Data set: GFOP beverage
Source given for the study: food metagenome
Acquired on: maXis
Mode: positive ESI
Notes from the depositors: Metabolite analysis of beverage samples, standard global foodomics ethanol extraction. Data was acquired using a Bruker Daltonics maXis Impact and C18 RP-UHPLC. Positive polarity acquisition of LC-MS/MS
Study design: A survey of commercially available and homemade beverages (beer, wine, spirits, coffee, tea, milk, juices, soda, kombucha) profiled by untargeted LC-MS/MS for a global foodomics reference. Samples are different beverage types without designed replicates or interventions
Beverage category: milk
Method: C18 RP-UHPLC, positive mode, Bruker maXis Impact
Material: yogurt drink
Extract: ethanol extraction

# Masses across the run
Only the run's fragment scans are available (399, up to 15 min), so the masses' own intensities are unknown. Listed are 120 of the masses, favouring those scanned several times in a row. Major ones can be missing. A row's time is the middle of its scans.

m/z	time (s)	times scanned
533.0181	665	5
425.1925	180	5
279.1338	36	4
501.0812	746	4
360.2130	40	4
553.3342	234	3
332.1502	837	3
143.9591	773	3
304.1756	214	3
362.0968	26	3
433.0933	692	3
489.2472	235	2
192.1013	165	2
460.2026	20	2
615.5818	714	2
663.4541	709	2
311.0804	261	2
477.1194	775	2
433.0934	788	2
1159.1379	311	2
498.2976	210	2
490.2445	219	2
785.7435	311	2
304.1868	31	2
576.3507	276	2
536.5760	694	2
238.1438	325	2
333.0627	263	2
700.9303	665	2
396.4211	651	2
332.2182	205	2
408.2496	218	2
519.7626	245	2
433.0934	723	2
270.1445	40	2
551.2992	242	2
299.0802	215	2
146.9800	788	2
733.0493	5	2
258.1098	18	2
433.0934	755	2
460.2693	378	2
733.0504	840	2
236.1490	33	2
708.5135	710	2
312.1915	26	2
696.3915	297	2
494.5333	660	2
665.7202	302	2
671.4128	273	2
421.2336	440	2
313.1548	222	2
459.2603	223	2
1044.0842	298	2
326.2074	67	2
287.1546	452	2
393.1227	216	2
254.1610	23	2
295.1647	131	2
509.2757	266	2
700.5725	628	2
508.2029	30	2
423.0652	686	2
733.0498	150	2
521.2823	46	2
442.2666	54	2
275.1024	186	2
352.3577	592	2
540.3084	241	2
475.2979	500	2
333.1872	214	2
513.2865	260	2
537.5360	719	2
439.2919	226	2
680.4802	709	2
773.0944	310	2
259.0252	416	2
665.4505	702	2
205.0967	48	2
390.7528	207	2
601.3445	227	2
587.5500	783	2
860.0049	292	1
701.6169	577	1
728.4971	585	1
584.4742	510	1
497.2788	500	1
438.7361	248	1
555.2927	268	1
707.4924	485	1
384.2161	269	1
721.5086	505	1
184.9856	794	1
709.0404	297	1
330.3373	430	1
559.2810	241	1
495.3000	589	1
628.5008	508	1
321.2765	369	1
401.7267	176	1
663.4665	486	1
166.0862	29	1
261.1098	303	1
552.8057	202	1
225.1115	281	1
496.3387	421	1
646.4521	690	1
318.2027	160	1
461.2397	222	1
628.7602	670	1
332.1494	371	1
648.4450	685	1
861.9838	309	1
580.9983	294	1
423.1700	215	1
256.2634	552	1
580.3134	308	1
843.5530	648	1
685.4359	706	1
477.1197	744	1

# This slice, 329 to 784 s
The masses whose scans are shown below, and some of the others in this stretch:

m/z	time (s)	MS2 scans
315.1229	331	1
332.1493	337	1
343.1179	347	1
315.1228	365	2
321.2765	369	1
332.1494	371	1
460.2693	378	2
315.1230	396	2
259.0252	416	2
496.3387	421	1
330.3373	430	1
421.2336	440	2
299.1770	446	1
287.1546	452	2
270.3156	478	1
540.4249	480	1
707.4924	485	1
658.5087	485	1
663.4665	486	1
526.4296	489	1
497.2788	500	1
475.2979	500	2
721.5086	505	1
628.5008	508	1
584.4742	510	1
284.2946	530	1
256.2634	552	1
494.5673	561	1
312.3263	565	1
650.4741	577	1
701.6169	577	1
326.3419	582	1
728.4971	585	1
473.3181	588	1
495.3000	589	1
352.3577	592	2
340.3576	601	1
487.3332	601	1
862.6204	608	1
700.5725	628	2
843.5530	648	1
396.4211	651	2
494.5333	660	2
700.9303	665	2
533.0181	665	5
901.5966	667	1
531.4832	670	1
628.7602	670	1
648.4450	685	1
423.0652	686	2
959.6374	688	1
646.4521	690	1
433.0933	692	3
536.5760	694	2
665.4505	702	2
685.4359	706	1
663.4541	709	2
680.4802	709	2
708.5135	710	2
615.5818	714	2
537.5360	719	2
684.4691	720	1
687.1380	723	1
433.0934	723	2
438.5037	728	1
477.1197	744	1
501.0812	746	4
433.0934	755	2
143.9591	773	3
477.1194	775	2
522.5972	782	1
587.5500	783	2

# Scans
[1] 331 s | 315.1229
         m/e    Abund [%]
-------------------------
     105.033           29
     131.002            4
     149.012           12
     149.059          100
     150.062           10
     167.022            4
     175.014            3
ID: Diethylene glycol dibenzoate, O=C(OCCOCCOC(=O)c1ccccc1)c1ccccc1 or a close isomer (C18H18O5, [M+H]+). Estimated probability 0.94.
Peaks: 149.059 C9H9O2+ | 105.033 C7H5O+
Ranked candidates for C18H18O5 [M+H]+: 0.41 Diethylene glycol dibenzoate, O=C(OCCOCCOC(=O)c1ccccc1)c1ccccc1 | 0.59 something else

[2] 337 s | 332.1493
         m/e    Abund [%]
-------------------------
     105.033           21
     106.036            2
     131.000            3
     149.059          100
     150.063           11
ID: [M+NH4]+ of C18H18O5; probably Diethylene glycol dibenzoate, O=C(OCCOCCOC(=O)c1ccccc1)c1ccccc1 or a near isomer. Estimated probability 0.89. Likely class: Benzene and substituted derivatives.
Peaks: 149.059 C9H9O2+ | 105.033 C7H5O+
Ranked candidates for C18H18O5 [M+NH4]+: 0.49 Diethylene glycol dibenzoate, O=C(OCCOCCOC(=O)c1ccccc1)c1ccccc1 | 0.51 something else

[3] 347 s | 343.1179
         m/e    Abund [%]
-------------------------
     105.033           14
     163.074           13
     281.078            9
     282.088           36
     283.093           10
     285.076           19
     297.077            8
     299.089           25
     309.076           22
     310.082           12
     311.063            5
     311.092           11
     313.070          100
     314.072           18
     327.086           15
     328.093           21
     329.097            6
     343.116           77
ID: [M+H]+ of C19H18O6. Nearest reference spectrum Scutellarein tetramethyl ether, COc1ccc(-c2cc(=O)c3c(OC)c(OC)c(OC)cc3o2)cc1; the fit is partial, so an isomer is as likely. The spectrum does not separate it from zapotin (COc1cccc(OC)c1-c1cc(=O)c2c(OC)c(OC)ccc2o1). Class: Flavonoids.
Peaks: 343.116 precursor | 328.093 C18H16O6+• | 327.086 C18H15O6+ | 313.070 C17H13O6+ | 311.092 C18H15O5+ | 310.082 C18H14O5+• | 309.076 C18H13O5+ | 299.089 C17H15O5+ | 285.076 C16H13O5+ | 282.088 C17H14O4+•

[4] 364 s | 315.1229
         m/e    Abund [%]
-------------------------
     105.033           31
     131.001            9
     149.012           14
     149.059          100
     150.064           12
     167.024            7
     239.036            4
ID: Diethylene glycol dibenzoate, O=C(OCCOCCOC(=O)c1ccccc1)c1ccccc1 or a close isomer (C18H18O5, [M+H]+). Estimated probability 0.94.
Peaks: 149.059 C9H9O2+ | 105.033 C7H5O+
Ranked candidates for C18H18O5 [M+H]+: 0.41 Diethylene glycol dibenzoate, O=C(OCCOCCOC(=O)c1ccccc1)c1ccccc1 | 0.59 something else

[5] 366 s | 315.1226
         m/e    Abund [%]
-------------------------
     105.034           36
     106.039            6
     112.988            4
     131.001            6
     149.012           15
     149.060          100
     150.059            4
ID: Diethylene glycol dibenzoate, O=C(OCCOCCOC(=O)c1ccccc1)c1ccccc1 or a close isomer (C18H18O5, [M+H]+). Estimated probability 0.94.
Peaks: 149.060 C9H9O2+
Ranked candidates for C18H18O5 [M+H]+: 0.41 Diethylene glycol dibenzoate, O=C(OCCOCCOC(=O)c1ccccc1)c1ccccc1 | 0.59 something else

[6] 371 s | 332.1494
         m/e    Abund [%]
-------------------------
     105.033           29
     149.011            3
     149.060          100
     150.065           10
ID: [M+NH4]+ of C18H18O5; probably Diethylene glycol dibenzoate, O=C(OCCOCCOC(=O)c1ccccc1)c1ccccc1 or a near isomer. Estimated probability 0.89. Likely class: Benzene and substituted derivatives.
Peaks: 149.060 C9H9O2+ | 105.033 C7H5O+
Ranked candidates for C18H18O5 [M+NH4]+: 0.49 Diethylene glycol dibenzoate, O=C(OCCOCCOC(=O)c1ccccc1)c1ccccc1 | 0.51 something else

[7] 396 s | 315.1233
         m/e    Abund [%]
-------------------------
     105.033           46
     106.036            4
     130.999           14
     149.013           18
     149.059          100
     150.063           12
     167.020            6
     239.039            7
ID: Diethylene glycol dibenzoate, O=C(OCCOCCOC(=O)c1ccccc1)c1ccccc1 or a close isomer (C18H18O5, [M+H]+). Estimated probability 0.94.
Peaks: 149.059 C9H9O2+ | 105.033 C7H5O+
Ranked candidates for C18H18O5 [M+H]+: 0.41 Diethylene glycol dibenzoate, O=C(OCCOCCOC(=O)c1ccccc1)c1ccccc1 | 0.59 something else

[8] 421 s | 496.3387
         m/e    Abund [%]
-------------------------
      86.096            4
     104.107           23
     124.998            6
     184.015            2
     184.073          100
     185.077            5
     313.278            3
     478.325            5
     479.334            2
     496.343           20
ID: LPC 16:0, C24H50NO7P, [M+H]+; lysophosphatidylcholine by its class-specific fragments.
Peaks: 496.343 precursor | 478.325 C24H49NO6P+ | 184.073 C5H15NO4P+ | 104.107 C5H14NO+ | 86.096 C5H12N+

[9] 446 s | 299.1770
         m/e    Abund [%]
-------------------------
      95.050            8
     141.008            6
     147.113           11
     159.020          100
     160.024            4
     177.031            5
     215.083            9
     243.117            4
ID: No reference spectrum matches. Ranked ion formulas (unconfirmed): C16H28O3P+ 0.59. Top candidate: [M+H]+ of C16H27O3P. If C16H28O3P+: fragments: 215.083 C10H16O3P+, 159.020 C6H8O3P+.

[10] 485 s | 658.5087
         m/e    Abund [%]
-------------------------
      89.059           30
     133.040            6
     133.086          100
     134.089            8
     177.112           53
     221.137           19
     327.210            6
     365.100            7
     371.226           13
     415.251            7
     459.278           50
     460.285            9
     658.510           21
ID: Likely formula C33H68O11 ([M+NH4]+, ion C33H72NO11+). Estimated probability 0.91. Likely class: Organooxygen compounds.
Peaks: 658.510 precursor | 459.278 C20H43O11+ | 415.251 C18H39O10+ | 371.226 C16H35O9+ | 221.137 C10H21O5+ | 177.112 C8H17O4+ | 133.086 C6H13O3+ | 89.059 C4H9O2+
Ranked candidates for C33H68O11 [M+NH4]+: 0.13 CCCCCCCCCCCC(C)OCCOCCOCCOCCOCCOCCOCCOCCOCCOCCO | 0.11 C13-Alcohol-10-ethoxylate, CCCCCCCCCCCCCOCCOCCOCCOCCOCCOCCOCCOCCOCCOCCO | 0.76 something else

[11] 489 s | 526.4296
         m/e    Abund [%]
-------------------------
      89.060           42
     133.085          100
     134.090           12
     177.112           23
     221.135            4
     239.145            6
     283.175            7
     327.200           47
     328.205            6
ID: Likely formula C27H56O8 ([M+NH4]+, ion C27H60NO8+). Estimated probability 0.98. Likely class: Organooxygen compounds.
Peaks: 327.200 C14H31O8+ | 283.175 C12H27O7+
Ranked candidates for C27H56O8 [M+NH4]+: 0.19 CCCCCCCCCCCCCOCCOCCOCCOCCOCCOCCOCCO | 0.10 CCCCCCCCCCCC(C)OCCOCCOCCOCCOCCOCCOCCO (in silico) | 0.71 something else

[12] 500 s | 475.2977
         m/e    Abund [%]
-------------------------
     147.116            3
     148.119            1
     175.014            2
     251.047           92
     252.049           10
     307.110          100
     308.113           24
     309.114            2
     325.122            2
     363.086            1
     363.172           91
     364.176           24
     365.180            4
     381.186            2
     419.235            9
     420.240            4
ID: Likely formula C28H43O4P ([M+H]+, ion C28H44O4P+). Estimated probability 0.90. Likely class: Organic phosphoric acids and derivatives.
Peaks: 419.235 C24H36O4P+ | 363.172 C20H28O4P+ | 307.110 C16H20O4P+ | 251.047 C12H12O4P+

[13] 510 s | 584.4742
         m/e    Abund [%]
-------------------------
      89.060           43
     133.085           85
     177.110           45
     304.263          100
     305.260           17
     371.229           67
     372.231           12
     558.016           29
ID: Ion formula C30H66NO9+; adduct and structure open. Estimated probability 0.97. Likely class: Organooxygen compounds.
Peaks: 371.229 C16H35O9+ | 304.263 C20H34NO+ | 133.085 C6H13O3+ | 89.060 C4H9O2+

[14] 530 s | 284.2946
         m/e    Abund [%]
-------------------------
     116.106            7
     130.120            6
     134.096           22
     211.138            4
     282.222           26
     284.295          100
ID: Best ion formula, uncertain: C18H38NO+.

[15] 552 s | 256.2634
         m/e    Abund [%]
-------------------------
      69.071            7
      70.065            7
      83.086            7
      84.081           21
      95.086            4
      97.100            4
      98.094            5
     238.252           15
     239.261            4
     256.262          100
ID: Ion formula C16H34NO+; adduct and structure open. Estimated probability 1.00.
Peaks: 256.262 precursor | 238.252 C16H32N+ | 97.100 C7H13+ | 95.086 C7H11+ | 84.081 C5H10N+ | 83.086 C6H11+ | 70.065 C4H8N+

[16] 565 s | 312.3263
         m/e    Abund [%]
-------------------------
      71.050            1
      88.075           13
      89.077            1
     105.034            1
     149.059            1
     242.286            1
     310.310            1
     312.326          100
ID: Likely formula C20H41NO ([M+H]+, ion C20H42NO+). Estimated probability 0.98.
Peaks: 312.326 precursor | 88.075 C4H10NO+
Ranked candidates for C20H41NO [M+H]+: 0.21 N-hexadecylbutanamide, CCCCCCCCCCCCCCCCNC(=O)CCC | 0.03 N-hexadecyl-2-methylpropanamide, CCCCCCCCCCCCCCCCNC(=O)C(C)C | 0.76 something else

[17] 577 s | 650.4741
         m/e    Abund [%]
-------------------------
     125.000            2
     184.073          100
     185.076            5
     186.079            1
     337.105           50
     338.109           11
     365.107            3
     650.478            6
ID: Lipid: PC 26:0 (C34H68NO8P, [M+H]+).
Peaks: 650.478 precursor | 184.073 C5H15NO4P+

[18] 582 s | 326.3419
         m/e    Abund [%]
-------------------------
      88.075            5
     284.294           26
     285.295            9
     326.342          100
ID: Ion formula C21H44NO+; adduct and structure open. Estimated probability 0.99.
Peaks: 326.342 precursor | 284.294 C18H38NO+ | 88.075 C4H10NO+
Ranked candidates for C21H43NO [M+H]+: 0.22 N-propan-2-yloctadecanamide, CCCCCCCCCCCCCCCCCC(=O)NC(C)C | 0.12 16-methyl-N-propan-2-ylheptadecanamide, CC(C)CCCCCCCCCCCCCCC(=O)NC(C)C | 0.04 N-propyloctadecanamide, CCCCCCCCCCCCCCCCCC(=O)NCCC | 0.03 16-methyl-N-propylheptadecanamide, CCCNC(=O)CCCCCCCCCCCCCCC(C)C | 0.59 something else

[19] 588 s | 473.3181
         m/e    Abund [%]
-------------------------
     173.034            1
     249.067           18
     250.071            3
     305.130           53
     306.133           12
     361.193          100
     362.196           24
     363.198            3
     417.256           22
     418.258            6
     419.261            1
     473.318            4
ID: Likely formula C29H45O3P ([M+H]+, ion C29H46O3P+). Estimated probability 0.94. Likely class: Benzene and substituted derivatives.
Peaks: 473.318 precursor | 417.256 C25H38O3P+ | 361.193 C21H30O3P+ | 305.130 C17H22O3P+ | 249.067 C13H14O3P+
Ranked candidates for C29H45O3P [M+H]+: 0.25 CC(C)(C)c1ccc(OP(C)(=O)Oc2ccc(C(C)(C)C)cc2C(C)(C)C)c(C(C)(C)C)c1 | 0.14 bis(2,4-ditert-butylphenyl) methyl phosphite, COP(Oc1ccc(C(C)(C)C)cc1C(C)(C)C)Oc1ccc(C(C)(C)C)cc1C(C)(C)C | 0.11 Cc1cc(C(C)(C)C)c(OP(O)Oc2ccc(C(C)(C)C)cc2C(C)(C)C)c(C(C)(C)C)c1 | 0.50 something else

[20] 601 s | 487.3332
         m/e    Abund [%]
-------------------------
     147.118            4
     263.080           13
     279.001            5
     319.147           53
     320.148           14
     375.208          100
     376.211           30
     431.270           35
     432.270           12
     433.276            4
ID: Likely formula C30H47O3P ([M+H]+, ion C30H48O3P+). Estimated probability 0.95. Likely class: Benzene and substituted derivatives.
Peaks: 431.270 C26H40O3P+ | 375.208 C22H32O3P+ | 319.147 C18H24O3P+
Ranked candidates for C30H47O3P [M+H]+: 0.08 CCP(=O)(Oc1ccc(C(C)(C)C)cc1C(C)(C)C)Oc1ccc(C(C)(C)C)cc1C(C)(C)C (in silico) | 0.06 bis(2,4-ditert-butyl-6-methylphenyl) hydrogen phosphite, Cc1cc(C(C)(C)C)cc(C(C)(C)C)c1OP(O)Oc1c(C)cc(C(C)(C)C)cc1C(C)(C)C | 0.04 bis(2,4-ditert-butylphenyl) ethyl phosphite, CCOP(Oc1ccc(C(C)(C)C)cc1C(C)(C)C)Oc1ccc(C(C)(C)C)cc1C(C)(C)C | 0.04 bis(2,6-ditert-butyl-4-methylphenyl) hydrogen phosphite, Cc1cc(C(C)(C)C)c(OP(O)Oc2c(C(C)(C)C)cc(C)cc2C(C)(C)C)c(C(C)(C)C)c1 | 0.78 something else

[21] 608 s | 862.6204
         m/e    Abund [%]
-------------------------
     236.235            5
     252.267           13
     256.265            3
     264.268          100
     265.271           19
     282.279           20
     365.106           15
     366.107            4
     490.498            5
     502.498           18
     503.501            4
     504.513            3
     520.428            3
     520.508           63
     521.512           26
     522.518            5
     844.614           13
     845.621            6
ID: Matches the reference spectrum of Hex2Cer 18:1;O2/16:0: C46H87NO13, ion [M+H]+. Compound class: dihexosylceramide.
Peaks: 844.614 C46H86NO12+ | 520.508 C34H66NO2+ | 504.513 C34H66NO+ | 502.498 C34H64NO+ | 490.498 C33H64NO+ | 282.279 C18H36NO+ | 264.268 C18H34N+ | 252.267 C17H34N+

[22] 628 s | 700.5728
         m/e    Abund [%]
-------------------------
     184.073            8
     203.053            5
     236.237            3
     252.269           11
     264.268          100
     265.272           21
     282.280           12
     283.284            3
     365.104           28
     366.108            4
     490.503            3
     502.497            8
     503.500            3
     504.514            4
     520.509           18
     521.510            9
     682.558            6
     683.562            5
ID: The fragments point to hexosylceramide: HexCer 18:1;O2/16:0, C40H77NO8, [M+H]+.
Peaks: 682.558 C40H76NO7+ | 520.509 C34H66NO2+ | 502.497 C34H64NO+ | 264.268 C18H34N+ | 252.269 C17H34N+

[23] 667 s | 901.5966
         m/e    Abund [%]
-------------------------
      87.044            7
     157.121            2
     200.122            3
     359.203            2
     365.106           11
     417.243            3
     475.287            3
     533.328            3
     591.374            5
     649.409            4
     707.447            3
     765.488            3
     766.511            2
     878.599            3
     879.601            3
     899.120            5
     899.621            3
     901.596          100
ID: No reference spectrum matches. No formula scored well. Small ions: 87.044 C4H7O2+.

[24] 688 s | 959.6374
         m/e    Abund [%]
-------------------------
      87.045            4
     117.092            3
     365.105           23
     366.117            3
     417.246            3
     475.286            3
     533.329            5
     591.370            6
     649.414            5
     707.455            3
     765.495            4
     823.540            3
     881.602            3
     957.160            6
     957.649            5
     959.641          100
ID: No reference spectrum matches. No formula scored well. Small ions: 117.092 C6H13O2+, 87.045 C4H7O2+.

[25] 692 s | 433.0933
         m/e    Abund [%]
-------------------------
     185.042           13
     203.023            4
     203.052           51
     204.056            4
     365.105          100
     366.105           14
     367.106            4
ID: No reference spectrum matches. Ranked ion formulas (unconfirmed): C19H24NaO6P2+ 0.09.

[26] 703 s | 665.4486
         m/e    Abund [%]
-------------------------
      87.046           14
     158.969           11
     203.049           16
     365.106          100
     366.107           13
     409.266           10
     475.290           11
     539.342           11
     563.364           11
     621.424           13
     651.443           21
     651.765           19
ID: Best ion formula, uncertain: C42H64O4P+. The selected precursor is its M+2 isotope peak.

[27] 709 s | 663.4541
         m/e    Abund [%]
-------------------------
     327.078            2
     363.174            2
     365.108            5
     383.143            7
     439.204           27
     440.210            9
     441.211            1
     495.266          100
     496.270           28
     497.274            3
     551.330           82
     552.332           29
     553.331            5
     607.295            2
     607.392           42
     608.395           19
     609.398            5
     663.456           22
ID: Putatively Tris(2,4-di-tert-butylphenyl)phosphate (C42H63O4P, [M+H]+): CC(C)(C)c1ccc(OP(=O)(Oc2ccc(C(C)(C)C)cc2C(C)(C)C)Oc2ccc(C(C)(C)C)cc2C(C)(C)C)c(C(C)(C)C)c1. Belongs to Organic phosphoric acids and derivatives.
Peaks: 663.456 precursor | 607.392 C38H56O4P+ | 551.330 C34H48O4P+ | 495.266 C30H40O4P+ | 439.204 C26H32O4P+

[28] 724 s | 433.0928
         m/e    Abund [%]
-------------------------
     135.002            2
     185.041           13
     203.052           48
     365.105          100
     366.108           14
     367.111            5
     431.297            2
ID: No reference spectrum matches. Ranked ion formulas (unconfirmed): C20H16F3N4O2S+ 0.25.

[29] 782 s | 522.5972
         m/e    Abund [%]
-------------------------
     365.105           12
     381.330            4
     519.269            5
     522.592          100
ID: Ion formula C36H76N+; adduct and structure open.

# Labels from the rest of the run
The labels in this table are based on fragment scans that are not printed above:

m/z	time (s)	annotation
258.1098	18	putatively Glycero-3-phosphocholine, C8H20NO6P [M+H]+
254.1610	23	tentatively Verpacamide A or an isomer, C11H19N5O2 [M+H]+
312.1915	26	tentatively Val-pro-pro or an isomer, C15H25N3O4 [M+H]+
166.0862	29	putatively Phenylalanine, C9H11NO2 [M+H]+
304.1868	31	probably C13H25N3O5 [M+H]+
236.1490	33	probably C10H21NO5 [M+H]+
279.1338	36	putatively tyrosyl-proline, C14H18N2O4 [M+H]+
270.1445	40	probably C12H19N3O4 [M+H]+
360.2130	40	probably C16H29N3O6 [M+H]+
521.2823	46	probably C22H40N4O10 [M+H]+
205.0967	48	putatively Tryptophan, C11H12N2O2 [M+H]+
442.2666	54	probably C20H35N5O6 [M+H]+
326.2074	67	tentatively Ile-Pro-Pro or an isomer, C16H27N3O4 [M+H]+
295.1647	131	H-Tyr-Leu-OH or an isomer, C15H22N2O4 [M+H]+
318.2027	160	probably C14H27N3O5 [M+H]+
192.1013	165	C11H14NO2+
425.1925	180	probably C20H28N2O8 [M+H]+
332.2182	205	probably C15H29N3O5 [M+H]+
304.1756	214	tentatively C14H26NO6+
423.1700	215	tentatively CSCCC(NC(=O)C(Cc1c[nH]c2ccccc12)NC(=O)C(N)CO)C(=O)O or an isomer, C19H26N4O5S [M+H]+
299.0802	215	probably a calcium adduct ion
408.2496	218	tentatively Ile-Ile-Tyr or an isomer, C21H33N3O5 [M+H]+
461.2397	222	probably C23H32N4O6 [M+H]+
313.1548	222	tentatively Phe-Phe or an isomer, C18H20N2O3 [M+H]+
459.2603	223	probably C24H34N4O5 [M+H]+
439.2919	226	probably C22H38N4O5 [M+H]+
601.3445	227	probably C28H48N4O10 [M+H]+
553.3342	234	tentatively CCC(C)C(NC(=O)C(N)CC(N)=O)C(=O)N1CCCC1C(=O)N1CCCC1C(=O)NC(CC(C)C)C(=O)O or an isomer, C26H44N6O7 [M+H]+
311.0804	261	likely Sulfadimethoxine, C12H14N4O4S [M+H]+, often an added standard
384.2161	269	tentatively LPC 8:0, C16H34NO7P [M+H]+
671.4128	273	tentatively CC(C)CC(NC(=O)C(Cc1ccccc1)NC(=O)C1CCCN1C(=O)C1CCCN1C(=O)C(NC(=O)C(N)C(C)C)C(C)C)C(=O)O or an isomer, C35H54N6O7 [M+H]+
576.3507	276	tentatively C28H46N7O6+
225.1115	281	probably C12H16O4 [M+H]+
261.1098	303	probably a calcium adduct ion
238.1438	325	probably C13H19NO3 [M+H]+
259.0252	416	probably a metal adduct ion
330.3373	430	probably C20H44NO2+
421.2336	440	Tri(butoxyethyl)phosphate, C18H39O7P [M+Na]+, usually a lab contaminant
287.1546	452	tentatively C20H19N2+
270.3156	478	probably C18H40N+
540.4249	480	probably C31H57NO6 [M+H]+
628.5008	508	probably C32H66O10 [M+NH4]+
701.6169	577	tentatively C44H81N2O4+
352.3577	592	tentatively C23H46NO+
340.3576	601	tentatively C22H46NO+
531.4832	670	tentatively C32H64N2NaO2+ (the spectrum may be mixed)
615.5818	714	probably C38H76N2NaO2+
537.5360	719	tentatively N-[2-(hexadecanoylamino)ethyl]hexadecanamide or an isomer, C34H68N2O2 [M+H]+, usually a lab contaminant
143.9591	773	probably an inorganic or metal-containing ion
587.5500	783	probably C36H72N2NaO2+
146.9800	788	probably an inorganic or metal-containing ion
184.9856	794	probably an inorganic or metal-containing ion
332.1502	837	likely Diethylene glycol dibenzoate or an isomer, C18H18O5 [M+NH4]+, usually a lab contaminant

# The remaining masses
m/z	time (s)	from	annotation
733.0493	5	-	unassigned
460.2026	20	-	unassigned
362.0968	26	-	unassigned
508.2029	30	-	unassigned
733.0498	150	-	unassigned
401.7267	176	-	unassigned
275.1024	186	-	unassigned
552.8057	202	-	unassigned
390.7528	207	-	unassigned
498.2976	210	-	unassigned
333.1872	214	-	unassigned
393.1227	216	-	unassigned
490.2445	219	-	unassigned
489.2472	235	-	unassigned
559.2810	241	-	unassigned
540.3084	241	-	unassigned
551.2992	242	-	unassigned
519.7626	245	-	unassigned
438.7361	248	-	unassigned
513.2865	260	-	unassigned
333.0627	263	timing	probably [M+Na]+ of the molecule that gives 311.0804 (likely Sulfadimethoxine), often an added standard
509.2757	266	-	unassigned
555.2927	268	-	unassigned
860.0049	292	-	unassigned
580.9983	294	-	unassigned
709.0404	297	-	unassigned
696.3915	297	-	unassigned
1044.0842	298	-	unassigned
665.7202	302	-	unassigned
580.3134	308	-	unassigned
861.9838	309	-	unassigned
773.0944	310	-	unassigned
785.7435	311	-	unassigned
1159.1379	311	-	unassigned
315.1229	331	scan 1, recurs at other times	Diethylene glycol dibenzoate or an isomer, C18H18O5 [M+H]+, usually a lab contaminant (perhaps background, or a peak's tail)
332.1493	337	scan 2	likely Diethylene glycol dibenzoate or an isomer, C18H18O5 [M+NH4]+, usually a lab contaminant
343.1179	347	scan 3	tentatively Scutellarein tetramethyl ether or an isomer, C19H18O6 [M+H]+
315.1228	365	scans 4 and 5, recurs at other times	Diethylene glycol dibenzoate or an isomer, C18H18O5 [M+H]+, usually a lab contaminant (perhaps background, or a peak's tail)
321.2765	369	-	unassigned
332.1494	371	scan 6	likely Diethylene glycol dibenzoate or an isomer, C18H18O5 [M+NH4]+, usually a lab contaminant
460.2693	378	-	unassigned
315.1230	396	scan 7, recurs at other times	Diethylene glycol dibenzoate or an isomer, C18H18O5 [M+H]+, usually a lab contaminant (perhaps background, or a peak's tail)
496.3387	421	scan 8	LPC 16:0, C24H50NO7P [M+H]+
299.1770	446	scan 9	unassigned
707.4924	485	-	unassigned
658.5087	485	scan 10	probably C33H68O11 [M+NH4]+
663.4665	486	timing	probably [M+Na]+ of the molecule that gives 658.5087 (C33H68O11)
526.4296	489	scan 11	probably C27H56O8 [M+NH4]+
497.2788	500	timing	probably [M+Na]+ of the molecule that gives 475.2979 (C28H43O4P)
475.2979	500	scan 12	probably C28H43O4P [M+H]+
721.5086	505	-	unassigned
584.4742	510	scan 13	C30H66NO9+
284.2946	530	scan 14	tentatively C18H38NO+
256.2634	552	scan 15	C16H34NO+
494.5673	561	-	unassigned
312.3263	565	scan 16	probably C20H41NO [M+H]+
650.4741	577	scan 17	PC 26:0, C34H68NO8P [M+H]+
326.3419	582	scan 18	C21H44NO+
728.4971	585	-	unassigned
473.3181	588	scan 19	probably C29H45O3P [M+H]+
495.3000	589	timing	probably [M+Na]+ of the molecule that gives 473.3181 (C29H45O3P)
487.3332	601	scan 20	probably C30H47O3P [M+H]+
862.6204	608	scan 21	putatively Hex2Cer 18:1;O2/16:0, C46H87NO13 [M+H]+
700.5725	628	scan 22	HexCer 18:1;O2/16:0, C40H77NO8 [M+H]+
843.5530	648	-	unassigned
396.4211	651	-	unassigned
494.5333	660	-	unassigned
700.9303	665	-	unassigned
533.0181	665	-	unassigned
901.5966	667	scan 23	unassigned
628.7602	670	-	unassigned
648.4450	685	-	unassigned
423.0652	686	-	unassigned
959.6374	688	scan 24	unassigned
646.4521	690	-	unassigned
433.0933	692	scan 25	unassigned
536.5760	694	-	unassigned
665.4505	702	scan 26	perhaps an isotope peak of C42H64O4P+
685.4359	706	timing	probably [M+Na]+ of the molecule that gives 663.4541 (putatively Tris(2,4-di-tert-butylphenyl)phosphate), usually a lab contaminant
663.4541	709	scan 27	putatively Tris(2,4-di-tert-butylphenyl)phosphate, C42H63O4P [M+H]+, usually a lab contaminant
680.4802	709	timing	probably [M+NH4]+ of the molecule that gives 663.4541 (putatively Tris(2,4-di-tert-butylphenyl)phosphate), usually a lab contaminant
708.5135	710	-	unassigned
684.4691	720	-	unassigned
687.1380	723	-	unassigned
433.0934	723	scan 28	unassigned
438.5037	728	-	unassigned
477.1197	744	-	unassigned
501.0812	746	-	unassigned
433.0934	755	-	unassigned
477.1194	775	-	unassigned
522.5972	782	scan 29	probably C36H76N+
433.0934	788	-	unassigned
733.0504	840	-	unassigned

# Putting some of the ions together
- At 261 s, 2 masses probably come from one molecule, likely Sulfadimethoxine (C12H14N4O4S), often an added standard: 311.0804 [M+H]+ and 333.0627 [M+Na]+.
- At 485 s, 2 masses probably come from one molecule, C33H68O11: 658.5087 [M+NH4]+ and 663.4665 [M+Na]+.
- At 500 s, 2 masses probably come from one molecule, C28H43O4P: 475.2979 [M+H]+ and 497.2788 [M+Na]+.
- At 588 s, 2 masses probably come from one molecule, C29H45O3P: 473.3181 [M+H]+ and 495.3000 [M+Na]+.
- At 709 s, 3 masses probably come from one molecule, putatively Tris(2,4-di-tert-butylphenyl)phosphate (C42H63O4P), usually a lab contaminant: 663.4541 [M+H]+, 685.4359 [M+Na]+ and 680.4802 [M+NH4]+.